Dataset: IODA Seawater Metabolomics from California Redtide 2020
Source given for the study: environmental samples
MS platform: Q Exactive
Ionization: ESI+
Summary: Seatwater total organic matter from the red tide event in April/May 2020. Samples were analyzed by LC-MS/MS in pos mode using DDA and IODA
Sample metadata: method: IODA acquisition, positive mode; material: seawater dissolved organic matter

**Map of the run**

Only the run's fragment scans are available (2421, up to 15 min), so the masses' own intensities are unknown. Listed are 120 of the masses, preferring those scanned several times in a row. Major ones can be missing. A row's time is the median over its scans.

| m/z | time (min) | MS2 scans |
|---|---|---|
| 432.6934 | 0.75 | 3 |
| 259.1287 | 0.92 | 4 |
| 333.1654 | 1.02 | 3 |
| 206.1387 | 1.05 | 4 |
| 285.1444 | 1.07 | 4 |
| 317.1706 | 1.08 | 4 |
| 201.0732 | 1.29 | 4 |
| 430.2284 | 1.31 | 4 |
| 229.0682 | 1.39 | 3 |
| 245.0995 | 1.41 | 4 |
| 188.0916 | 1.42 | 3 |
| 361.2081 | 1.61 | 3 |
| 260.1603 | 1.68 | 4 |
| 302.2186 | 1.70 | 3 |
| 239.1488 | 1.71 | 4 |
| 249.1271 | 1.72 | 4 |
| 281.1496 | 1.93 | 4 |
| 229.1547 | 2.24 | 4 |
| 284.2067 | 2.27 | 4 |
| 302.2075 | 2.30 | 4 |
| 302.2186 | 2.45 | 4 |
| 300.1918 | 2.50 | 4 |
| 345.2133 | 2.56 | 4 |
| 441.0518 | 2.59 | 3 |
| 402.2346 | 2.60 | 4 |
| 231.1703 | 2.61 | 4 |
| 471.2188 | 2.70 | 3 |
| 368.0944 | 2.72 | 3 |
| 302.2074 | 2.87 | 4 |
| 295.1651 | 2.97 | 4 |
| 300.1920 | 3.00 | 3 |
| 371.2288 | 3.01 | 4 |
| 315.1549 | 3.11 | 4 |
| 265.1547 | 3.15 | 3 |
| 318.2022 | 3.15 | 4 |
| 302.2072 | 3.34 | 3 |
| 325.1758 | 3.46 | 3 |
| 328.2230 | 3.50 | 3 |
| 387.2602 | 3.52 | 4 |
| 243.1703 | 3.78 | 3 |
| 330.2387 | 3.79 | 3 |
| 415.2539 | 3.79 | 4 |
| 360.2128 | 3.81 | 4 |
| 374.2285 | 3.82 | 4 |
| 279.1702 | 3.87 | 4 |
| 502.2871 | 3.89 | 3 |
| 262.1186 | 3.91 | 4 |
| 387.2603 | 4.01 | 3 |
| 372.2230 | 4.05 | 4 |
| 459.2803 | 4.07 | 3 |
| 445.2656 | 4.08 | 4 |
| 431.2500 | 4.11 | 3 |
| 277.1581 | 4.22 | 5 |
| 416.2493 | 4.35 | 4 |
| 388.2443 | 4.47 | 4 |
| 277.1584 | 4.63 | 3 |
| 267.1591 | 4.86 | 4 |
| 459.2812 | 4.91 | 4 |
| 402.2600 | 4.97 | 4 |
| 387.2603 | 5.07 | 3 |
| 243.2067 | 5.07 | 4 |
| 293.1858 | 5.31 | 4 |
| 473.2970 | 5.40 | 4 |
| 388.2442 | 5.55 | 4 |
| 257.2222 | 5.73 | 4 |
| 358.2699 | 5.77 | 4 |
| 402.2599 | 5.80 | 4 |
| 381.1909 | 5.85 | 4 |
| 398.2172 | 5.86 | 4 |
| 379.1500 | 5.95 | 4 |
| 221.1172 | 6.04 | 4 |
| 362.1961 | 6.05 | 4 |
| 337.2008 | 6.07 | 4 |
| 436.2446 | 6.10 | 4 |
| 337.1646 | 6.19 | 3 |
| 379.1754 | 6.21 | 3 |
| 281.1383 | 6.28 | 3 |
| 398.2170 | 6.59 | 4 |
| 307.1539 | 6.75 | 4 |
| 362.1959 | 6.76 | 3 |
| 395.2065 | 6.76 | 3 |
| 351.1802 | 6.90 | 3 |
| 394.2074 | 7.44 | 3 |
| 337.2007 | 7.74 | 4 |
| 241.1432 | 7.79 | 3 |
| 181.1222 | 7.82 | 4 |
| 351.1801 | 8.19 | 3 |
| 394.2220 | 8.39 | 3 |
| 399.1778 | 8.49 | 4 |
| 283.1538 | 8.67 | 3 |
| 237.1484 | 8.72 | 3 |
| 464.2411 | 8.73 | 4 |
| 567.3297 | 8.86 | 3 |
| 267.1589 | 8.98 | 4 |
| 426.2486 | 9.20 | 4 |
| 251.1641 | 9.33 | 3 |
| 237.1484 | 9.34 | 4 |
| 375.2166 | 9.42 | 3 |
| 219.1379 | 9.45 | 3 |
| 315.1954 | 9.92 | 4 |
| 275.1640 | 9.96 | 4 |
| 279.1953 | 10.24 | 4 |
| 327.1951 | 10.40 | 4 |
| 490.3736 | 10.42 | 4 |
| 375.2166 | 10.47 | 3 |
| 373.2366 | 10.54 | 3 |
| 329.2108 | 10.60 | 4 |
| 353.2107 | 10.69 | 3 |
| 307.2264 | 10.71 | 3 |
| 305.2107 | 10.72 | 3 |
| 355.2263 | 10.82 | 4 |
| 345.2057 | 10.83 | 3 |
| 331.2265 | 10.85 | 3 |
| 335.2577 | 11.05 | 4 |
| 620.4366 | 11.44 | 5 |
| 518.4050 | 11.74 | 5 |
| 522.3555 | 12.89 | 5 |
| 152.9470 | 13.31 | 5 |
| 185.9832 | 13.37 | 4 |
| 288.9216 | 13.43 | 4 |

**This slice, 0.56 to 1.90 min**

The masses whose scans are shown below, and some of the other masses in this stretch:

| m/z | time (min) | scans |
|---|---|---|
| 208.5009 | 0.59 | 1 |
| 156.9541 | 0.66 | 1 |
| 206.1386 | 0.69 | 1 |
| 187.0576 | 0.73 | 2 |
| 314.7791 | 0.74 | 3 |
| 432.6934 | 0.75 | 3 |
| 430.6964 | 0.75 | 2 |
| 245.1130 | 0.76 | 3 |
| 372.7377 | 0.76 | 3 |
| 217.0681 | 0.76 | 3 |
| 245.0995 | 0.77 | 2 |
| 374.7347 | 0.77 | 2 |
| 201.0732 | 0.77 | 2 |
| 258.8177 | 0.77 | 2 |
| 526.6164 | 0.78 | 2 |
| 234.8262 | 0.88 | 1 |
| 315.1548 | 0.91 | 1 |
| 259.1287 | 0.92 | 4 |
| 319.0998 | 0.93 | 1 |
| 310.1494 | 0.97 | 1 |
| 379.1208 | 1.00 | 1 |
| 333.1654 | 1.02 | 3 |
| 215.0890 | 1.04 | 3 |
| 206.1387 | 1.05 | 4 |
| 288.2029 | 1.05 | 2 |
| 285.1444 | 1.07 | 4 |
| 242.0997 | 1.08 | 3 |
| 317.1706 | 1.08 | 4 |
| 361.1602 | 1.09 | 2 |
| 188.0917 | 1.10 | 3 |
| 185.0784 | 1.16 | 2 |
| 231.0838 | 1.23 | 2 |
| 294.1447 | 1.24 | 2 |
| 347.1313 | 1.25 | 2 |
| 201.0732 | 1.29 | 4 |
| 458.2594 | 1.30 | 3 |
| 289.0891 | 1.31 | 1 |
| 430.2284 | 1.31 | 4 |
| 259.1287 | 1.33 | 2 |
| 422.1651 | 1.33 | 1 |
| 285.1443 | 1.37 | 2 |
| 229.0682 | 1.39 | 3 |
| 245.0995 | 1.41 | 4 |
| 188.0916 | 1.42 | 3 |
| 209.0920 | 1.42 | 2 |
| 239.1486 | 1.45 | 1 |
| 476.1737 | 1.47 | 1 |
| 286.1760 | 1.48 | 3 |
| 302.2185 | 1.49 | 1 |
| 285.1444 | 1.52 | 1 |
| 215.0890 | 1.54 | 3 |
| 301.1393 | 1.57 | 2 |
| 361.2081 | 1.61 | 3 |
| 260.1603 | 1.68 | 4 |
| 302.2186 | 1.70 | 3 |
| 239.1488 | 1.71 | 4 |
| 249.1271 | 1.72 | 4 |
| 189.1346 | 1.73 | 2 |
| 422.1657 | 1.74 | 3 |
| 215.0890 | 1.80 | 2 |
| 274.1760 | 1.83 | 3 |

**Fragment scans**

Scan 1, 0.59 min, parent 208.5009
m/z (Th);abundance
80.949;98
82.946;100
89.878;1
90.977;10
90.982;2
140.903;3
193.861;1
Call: Reads as inorganic or metal-containing ion. Estimated probability 0.80.

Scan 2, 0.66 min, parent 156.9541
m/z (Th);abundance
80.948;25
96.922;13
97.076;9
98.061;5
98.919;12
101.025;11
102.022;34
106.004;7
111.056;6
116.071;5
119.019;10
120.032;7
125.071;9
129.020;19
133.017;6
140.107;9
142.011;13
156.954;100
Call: No confident match or formula.

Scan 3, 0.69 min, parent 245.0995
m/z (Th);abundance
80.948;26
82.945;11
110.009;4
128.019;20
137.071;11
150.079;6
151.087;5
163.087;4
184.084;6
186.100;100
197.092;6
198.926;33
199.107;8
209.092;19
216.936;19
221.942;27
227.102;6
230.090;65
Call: By mass alone: 151.087 C8H11N2O+, 137.071 C7H9N2O+.

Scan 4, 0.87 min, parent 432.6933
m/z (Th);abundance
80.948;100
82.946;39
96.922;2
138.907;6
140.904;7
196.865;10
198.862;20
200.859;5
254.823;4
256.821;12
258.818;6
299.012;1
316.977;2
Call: Reads as inorganic or metal-containing ion. Estimated probability 0.80.

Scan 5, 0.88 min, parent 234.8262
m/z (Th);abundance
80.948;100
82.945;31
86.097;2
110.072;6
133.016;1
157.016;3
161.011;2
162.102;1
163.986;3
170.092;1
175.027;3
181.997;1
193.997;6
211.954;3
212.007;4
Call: Reads as inorganic or metal-containing ion. Estimated probability 0.80.

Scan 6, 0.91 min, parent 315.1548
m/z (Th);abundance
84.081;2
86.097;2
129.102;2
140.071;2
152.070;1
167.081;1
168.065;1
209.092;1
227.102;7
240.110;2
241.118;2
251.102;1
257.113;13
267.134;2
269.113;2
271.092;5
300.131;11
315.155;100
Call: C14H23N2O6+; most likely C14H22N2O6 as [M+H]+. No structure assigned. Estimated probability 0.98.
Peak assignments: m/z 84.081 C5H10N+ | m/z 86.097 C5H12N+ | m/z 129.102 C6H13N2O+ | m/z 140.071 C7H10NO2+ | m/z 152.070 C8H10NO2+ | m/z 167.081 C8H11N2O2+ | m/z 168.065 C8H10NO3+ | m/z 209.092 C10H13N2O3+ | m/z 227.102 C10H15N2O4+ (loss of C4H8O2) | m/z 240.110 C11H16N2O4+• | m/z 241.118 C11H17N2O4+ (loss of C3H6O2) | m/z 251.102 C12H15N2O4+ | m/z 257.113 C11H17N2O5+ (loss of C3H6O) | m/z 267.134 C13H19N2O4+ (loss of CH4O2) | m/z 269.113 C12H17N2O5+ (loss of C2H6O) | m/z 271.092 C11H15N2O6+ (loss of C3H8) | m/z 300.131 C13H20N2O6+• | m/z 315.155 precursor

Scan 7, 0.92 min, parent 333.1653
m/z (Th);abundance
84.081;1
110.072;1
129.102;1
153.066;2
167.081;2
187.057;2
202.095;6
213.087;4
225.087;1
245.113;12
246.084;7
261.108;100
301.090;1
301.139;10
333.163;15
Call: Composition C14H25N2O7+; not identified further. This ion alone may not settle the call. Estimated probability 0.95.
Peak assignments: m/z 213.087 C9H13N2O4+ | m/z 245.113 C10H17N2O5+ (loss of C4H8O2) | m/z 261.108 C10H17N2O6+ (loss of C4H8O) | m/z 301.139 C13H21N2O6+ (loss of CH4O) | m/z 333.163 precursor

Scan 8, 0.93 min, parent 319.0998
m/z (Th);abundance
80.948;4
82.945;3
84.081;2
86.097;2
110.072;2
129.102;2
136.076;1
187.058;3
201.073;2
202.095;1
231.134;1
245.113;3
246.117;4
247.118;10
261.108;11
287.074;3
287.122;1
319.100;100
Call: Precursor loses CH4O to 287.074, C5H8O4 to 187.058. By mass alone: 136.076 C8H10NO+, 129.102 C6H13N2O+, 110.072 C5H8N3+.

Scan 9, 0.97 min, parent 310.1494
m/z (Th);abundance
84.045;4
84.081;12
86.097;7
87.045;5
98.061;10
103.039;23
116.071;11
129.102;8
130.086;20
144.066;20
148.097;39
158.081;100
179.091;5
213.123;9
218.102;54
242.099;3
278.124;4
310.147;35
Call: Ranked ion formulas (unconfirmed): C12H24NO8+, score 0.82. If C12H24NO8+: fragment formulas: 218.102 C9H16NO5+, 179.091 C7H15O5+, 158.081 C7H12NO3+, 103.039 C4H7O3+, 87.045 C4H7O2+. Precursor loses C6H10O5 to 148.097, C6H12O6 to 130.086.

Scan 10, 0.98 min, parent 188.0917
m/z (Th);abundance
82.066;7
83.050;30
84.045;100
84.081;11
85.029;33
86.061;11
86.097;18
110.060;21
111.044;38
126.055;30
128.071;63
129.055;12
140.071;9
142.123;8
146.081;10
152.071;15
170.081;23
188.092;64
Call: Composition C8H14NO4+; not identified further. Estimated probability 1.00. Class: Organooxygen compounds.
Peak assignments: m/z 82.066 C5H8N+ | m/z 83.050 C5H7O+ | m/z 84.045 C4H6NO+ | m/z 84.081 C5H10N+ | m/z 85.029 C4H5O2+ | m/z 86.061 C4H8NO+ | m/z 86.097 C5H12N+ | m/z 110.060 C6H8NO+ (loss of C2H6O3) | m/z 111.044 C6H7O2+ (loss of C2H7NO2) | m/z 126.055 C6H8NO2+ (loss of C2H6O2) | m/z 128.071 C6H10NO2+ (loss of C2H4O2) | m/z 129.055 C6H9O3+ (loss of C2H5NO) | m/z 140.071 C7H10NO2+ (loss of CH4O2) | m/z 146.081 C6H12NO3+ (loss of C2H2O) | m/z 152.071 C8H10NO2+ (loss of 2 H2O) | m/z 170.081 C8H12NO3+ (loss of H2O) | m/z 188.092 precursor

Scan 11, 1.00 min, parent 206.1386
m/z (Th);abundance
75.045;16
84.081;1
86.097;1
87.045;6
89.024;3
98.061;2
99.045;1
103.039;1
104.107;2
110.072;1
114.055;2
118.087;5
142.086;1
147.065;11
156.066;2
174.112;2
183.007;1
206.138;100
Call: Composition C9H20NO4+; not identified further. Estimated probability 0.98.
Peak assignments: m/z 75.045 C3H7O2+ | m/z 84.081 C5H10N+ | m/z 86.097 C5H12N+ | m/z 87.045 C4H7O2+ | m/z 89.024 C3H5O3+ | m/z 98.061 C5H8NO+ | m/z 99.045 C5H7O2+ | m/z 103.039 C4H7O3+ | m/z 104.107 C5H14NO+ | m/z 118.087 C5H12NO2+ (loss of C4H8O2) | m/z 142.086 C7H12NO2+ | m/z 147.065 C6H11O4+ (loss of C3H9N) | m/z 174.112 C8H16NO3+ (loss of CH4O) | m/z 206.138 precursor

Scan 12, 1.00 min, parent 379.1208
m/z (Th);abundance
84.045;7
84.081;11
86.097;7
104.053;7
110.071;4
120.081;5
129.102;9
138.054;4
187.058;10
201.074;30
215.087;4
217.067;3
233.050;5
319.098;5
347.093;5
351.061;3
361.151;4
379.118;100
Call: By mass alone: 129.102 C6H13N2O+, 120.081 C8H10N+, 110.071 C5H8N3+.

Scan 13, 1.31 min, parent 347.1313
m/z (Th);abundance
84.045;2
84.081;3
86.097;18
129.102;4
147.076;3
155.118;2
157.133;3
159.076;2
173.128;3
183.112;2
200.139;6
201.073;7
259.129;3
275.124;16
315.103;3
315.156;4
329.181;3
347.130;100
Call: Precursor loses C6H10O4 to 201.073. By mass alone: 173.128 C8H17N2O2+, 159.076 C6H11N2O3+, 157.133 C8H17N2O+, 155.118 C8H15N2O+, 147.076 C5H11N2O3+, 129.102 C6H13N2O+.

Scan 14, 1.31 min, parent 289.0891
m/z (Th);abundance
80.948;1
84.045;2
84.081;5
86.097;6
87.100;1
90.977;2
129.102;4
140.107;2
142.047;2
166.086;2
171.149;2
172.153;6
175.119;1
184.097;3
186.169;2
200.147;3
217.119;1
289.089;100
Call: By mass alone: 166.086 C9H12NO2+, 86.097 C5H12N+.

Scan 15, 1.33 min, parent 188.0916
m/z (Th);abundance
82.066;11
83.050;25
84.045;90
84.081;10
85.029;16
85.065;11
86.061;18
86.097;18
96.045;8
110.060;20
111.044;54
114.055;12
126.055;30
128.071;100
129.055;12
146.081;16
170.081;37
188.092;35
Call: Composition C8H14NO4+; not identified further. Estimated probability 1.00. Class: Organooxygen compounds.
Peak assignments: m/z 82.066 C5H8N+ | m/z 83.050 C5H7O+ | m/z 84.045 C4H6NO+ | m/z 84.081 C5H10N+ | m/z 85.029 C4H5O2+ | m/z 85.065 C5H9O+ | m/z 86.061 C4H8NO+ | m/z 86.097 C5H12N+ | m/z 96.045 C5H6NO+ (loss of C3H8O3) | m/z 110.060 C6H8NO+ (loss of C2H6O3) | m/z 111.044 C6H7O2+ (loss of C2H7NO2) | m/z 114.055 C5H8NO2+ (loss of C3H6O2) | m/z 126.055 C6H8NO2+ (loss of C2H6O2) | m/z 128.071 C6H10NO2+ (loss of C2H4O2) | m/z 129.055 C6H9O3+ (loss of C2H5NO) | m/z 146.081 C6H12NO3+ (loss of C2H2O) | m/z 170.081 C8H12NO3+ (loss of H2O) | m/z 188.092 precursor

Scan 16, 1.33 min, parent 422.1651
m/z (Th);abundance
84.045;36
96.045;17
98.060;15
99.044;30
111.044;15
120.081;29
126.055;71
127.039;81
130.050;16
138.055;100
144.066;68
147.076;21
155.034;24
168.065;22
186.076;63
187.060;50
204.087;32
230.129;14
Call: Composition C17H28NO11+; not identified further. Estimated probability 1.00. Class: Organooxygen compounds.
Peak assignments: m/z 84.045 C4H6NO+ | m/z 96.045 C5H6NO+ | m/z 98.060 C5H8NO+ | m/z 99.044 C5H7O2+ | m/z 111.044 C6H7O2+ | m/z 120.081 C8H10N+ | m/z 126.055 C6H8NO2+ | m/z 127.039 C6H7O3+ | m/z 130.050 C5H8NO3+ | m/z 138.055 C7H8NO2+ | m/z 144.066 C6H10NO3+ | m/z 155.034 C7H7O4+ | m/z 168.065 C8H10NO3+ | m/z 186.076 C8H12NO4+ | m/z 187.060 C8H11O5+ | m/z 204.087 C8H14NO5+

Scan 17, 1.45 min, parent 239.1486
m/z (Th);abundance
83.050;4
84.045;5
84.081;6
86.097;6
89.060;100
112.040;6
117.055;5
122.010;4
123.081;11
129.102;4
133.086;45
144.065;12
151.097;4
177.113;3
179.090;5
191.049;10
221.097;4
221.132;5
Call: C10H23O6+; most likely C10H22O6 as [M+H]+. No structure assigned. Estimated probability 0.94.
Peak assignments: m/z 89.060 C4H9O2+ | m/z 117.055 C5H9O3+ | m/z 123.081 C8H11O+
Ranked candidates for C10H22O6 [M+H]+: 0.43 pentaethylene glycol, OCCOCCOCCOCCOCCO | 0.57 something else

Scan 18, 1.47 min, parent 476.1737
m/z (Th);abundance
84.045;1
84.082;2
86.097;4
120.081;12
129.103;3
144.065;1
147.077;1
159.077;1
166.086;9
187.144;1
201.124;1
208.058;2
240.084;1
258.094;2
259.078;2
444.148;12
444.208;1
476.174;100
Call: C18H31NNaO12+; most likely C18H31NO12 as [M+Na]+. No structure assigned. Estimated probability 0.92. Class: Organooxygen compounds. This ion alone may not settle the call.
Peak assignments: m/z 84.045 C4H6NO+ | m/z 84.082 C5H10N+ | m/z 86.097 C5H12N+ | m/z 120.081 C8H10N+ | m/z 144.065 C6H10NO3+ | m/z 166.086 C9H12NO2+ | m/z 208.058 C8H11NNaO4+ | m/z 240.084 C9H15NNaO5+ | m/z 259.078 C9H16NaO7+ | m/z 444.148 C17H27NNaO11+ (loss of CH4O) | m/z 476.174 precursor

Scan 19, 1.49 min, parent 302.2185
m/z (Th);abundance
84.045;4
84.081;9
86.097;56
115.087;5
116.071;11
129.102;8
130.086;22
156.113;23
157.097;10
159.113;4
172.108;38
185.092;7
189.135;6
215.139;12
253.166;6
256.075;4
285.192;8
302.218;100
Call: C13H28N5O3+; most likely C13H27N5O3 as [M+H]+. No structure assigned. Estimated probability 0.86. Class: Carboxylic acids and derivatives.
Peak assignments: m/z 84.045 C4H6NO+ | m/z 84.081 C5H10N+ | m/z 86.097 C5H12N+ | m/z 115.087 C5H11N2O+ | m/z 116.071 C5H10NO2+ | m/z 129.102 C6H13N2O+ | m/z 130.086 C6H12NO2+ | m/z 156.113 C7H14N3O+ | m/z 157.097 C7H13N2O2+ | m/z 159.113 C7H15N2O2+ | m/z 172.108 C7H14N3O2+ | m/z 185.092 C8H13N2O3+ | m/z 189.135 C7H17N4O2+ | m/z 215.139 C10H19N2O3+ (loss of C3H9N3) | m/z 253.166 C12H21N4O2+ | m/z 285.192 C13H25N4O3+ (loss of NH3) | m/z 302.218 precursor

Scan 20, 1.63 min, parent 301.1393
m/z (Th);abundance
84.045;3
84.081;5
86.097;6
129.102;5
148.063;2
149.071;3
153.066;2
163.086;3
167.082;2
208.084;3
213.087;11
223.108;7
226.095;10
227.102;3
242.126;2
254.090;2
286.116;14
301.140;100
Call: C13H21N2O6+; most likely C13H20N2O6 as [M+H]+. No structure assigned. Estimated probability 0.94.
Peak assignments: m/z 84.045 C4H6NO+ | m/z 84.081 C5H10N+ | m/z 86.097 C5H12N+ | m/z 129.102 C6H13N2O+ | m/z 148.063 C8H8N2O+• | m/z 149.071 C8H9N2O+ | m/z 153.066 C7H9N2O2+ | m/z 163.086 C9H11N2O+ | m/z 167.082 C8H11N2O2+ | m/z 208.084 C10H12N2O3+• | m/z 213.087 C9H13N2O4+ (loss of C4H8O2) | m/z 223.108 C11H15N2O3+ (loss of C2H6O3) | m/z 226.095 C10H14N2O4+• | m/z 227.102 C10H15N2O4+ (loss of C3H6O2) | m/z 242.126 C11H18N2O4+• | m/z 254.090 C11H14N2O5+• | m/z 286.116 C12H18N2O6+• | m/z 301.140 precursor

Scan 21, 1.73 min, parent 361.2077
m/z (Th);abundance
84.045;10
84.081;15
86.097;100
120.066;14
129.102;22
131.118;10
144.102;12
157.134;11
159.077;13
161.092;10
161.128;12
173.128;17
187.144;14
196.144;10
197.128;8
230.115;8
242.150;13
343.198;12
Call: C15H29N4O6+; most likely C15H28N4O6 as [M+H]+. No structure assigned. Estimated probability 0.95.
Peak assignments: m/z 84.045 C4H6NO+ | m/z 84.081 C5H10N+ | m/z 86.097 C5H12N+ | m/z 120.066 C4H10NO3+ | m/z 129.102 C6H13N2O+ | m/z 131.118 C6H15N2O+ | m/z 144.102 C7H14NO2+ | m/z 157.134 C8H17N2O+ | m/z 159.077 C6H11N2O3+ | m/z 161.092 C6H13N2O3+ | m/z 161.128 C7H17N2O2+ | m/z 173.128 C8H17N2O2+ | m/z 187.144 C9H19N2O2+ | m/z 196.144 C10H18N3O+ | m/z 197.128 C10H17N2O2+ | m/z 242.150 C11H20N3O3+ | m/z 343.198 C15H27N4O5+ (loss of H2O)

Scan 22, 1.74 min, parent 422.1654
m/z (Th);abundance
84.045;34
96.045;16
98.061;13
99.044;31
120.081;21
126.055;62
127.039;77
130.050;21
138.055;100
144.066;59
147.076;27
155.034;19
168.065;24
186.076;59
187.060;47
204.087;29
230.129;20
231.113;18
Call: Composition C17H28NO11+; not identified further. Estimated probability 1.00. Class: Organooxygen compounds.
Peak assignments: m/z 84.045 C4H6NO+ | m/z 96.045 C5H6NO+ | m/z 98.061 C5H8NO+ | m/z 99.044 C5H7O2+ | m/z 120.081 C8H10N+ | m/z 126.055 C6H8NO2+ | m/z 127.039 C6H7O3+ | m/z 130.050 C5H8NO3+ | m/z 138.055 C7H8NO2+ | m/z 144.066 C6H10NO3+ | m/z 155.034 C7H7O4+ | m/z 168.065 C8H10NO3+ | m/z 186.076 C8H12NO4+ | m/z 187.060 C8H11O5+ | m/z 204.087 C8H14NO5+

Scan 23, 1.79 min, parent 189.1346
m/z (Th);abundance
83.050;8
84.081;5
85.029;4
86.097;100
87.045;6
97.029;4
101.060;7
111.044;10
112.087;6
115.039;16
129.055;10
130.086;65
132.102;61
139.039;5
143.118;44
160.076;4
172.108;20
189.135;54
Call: Composition C7H17N4O2+; not identified further. Estimated probability 0.99.
Peak assignments: m/z 83.050 C5H7O+ | m/z 84.081 C5H10N+ | m/z 85.029 C4H5O2+ | m/z 86.097 C5H12N+ | m/z 87.045 C4H7O2+ | m/z 101.060 C5H9O2+ (loss of C2H8N4) | m/z 112.087 C5H10N3+ (loss of C2H7NO2) | m/z 130.086 C6H12NO2+ (loss of CH5N3) | m/z 132.102 C6H14NO2+ (loss of CH3N3) | m/z 172.108 C7H14N3O2+ (loss of NH3) | m/z 189.135 precursor

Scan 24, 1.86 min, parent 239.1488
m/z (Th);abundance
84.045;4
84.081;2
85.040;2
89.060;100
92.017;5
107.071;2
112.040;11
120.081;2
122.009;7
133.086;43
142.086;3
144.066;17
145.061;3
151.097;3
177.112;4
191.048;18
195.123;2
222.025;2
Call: C10H23O6+; most likely C10H22O6 as [M+H]+. No structure assigned. Estimated probability 0.97.
Peak assignments: m/z 89.060 C4H9O2+ | m/z 177.112 C8H17O4+ (loss of C2H6O2)
Ranked candidates for C10H22O6 [M+H]+: 0.43 pentaethylene glycol, OCCOCCOCCOCCOCCO | 0.57 something else

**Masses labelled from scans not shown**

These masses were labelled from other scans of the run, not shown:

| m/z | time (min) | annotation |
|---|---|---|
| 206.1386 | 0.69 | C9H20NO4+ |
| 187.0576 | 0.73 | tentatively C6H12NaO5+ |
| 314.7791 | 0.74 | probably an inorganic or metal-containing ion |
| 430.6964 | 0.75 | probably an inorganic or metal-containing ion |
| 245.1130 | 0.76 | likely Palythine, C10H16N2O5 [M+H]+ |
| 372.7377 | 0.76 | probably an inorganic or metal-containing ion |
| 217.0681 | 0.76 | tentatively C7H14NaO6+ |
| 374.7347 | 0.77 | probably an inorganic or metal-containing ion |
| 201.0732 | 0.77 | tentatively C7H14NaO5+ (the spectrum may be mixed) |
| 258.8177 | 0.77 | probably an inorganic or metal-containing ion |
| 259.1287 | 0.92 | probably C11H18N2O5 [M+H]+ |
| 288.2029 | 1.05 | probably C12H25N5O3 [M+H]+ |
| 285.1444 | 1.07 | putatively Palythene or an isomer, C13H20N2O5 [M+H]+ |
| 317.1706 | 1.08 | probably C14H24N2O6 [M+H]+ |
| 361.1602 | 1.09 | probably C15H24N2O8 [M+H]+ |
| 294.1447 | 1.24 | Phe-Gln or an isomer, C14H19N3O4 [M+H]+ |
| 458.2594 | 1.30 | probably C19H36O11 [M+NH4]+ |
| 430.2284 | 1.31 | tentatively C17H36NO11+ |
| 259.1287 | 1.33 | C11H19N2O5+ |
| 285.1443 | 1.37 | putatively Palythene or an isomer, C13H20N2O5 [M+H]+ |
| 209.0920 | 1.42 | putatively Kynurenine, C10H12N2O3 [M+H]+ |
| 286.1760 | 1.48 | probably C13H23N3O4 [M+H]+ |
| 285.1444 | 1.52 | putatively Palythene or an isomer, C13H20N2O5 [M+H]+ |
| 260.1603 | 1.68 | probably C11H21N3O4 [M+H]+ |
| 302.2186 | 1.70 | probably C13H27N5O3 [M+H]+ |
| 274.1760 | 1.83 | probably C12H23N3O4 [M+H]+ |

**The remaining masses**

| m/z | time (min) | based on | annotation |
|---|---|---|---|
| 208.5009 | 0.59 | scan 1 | probably an inorganic or metal-containing ion |
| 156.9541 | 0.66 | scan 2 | unknown |
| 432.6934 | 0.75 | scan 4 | probably an inorganic or metal-containing ion |
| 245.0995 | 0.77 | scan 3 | unknown |
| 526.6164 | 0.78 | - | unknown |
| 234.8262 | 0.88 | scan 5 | probably an inorganic or metal-containing ion |
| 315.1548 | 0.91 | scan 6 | probably C14H22N2O6 [M+H]+ |
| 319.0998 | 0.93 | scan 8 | unknown |
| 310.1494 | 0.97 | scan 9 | unknown |
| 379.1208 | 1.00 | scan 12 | unknown |
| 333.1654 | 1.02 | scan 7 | probably C14H25N2O7+ |
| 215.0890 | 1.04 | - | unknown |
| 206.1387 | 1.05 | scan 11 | C9H20NO4+ |
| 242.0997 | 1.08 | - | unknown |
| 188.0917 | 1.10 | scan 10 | C8H14NO4+ |
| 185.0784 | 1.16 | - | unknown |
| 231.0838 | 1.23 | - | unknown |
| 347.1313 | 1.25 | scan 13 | unknown |
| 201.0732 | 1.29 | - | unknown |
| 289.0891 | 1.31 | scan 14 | unknown |
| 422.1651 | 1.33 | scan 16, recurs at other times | C17H28NO11+ (perhaps background, or a peak's tail) |
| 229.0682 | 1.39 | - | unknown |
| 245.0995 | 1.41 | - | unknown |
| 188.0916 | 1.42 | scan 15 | C8H14NO4+ |
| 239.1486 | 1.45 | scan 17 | probably C10H22O6 [M+H]+ |
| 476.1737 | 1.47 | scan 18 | probably C18H31NO12 [M+Na]+ |
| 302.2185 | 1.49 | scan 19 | probably C13H27N5O3 [M+H]+ |
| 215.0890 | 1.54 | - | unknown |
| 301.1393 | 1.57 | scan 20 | probably C13H20N2O6 [M+H]+ |
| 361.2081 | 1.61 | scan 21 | probably C15H28N4O6 [M+H]+ |
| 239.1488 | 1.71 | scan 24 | probably C10H22O6 [M+H]+ |
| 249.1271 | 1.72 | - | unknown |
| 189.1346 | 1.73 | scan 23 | C7H17N4O2+ |
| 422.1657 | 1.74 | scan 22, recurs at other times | C17H28NO11+ (perhaps background, or a peak's tail) |
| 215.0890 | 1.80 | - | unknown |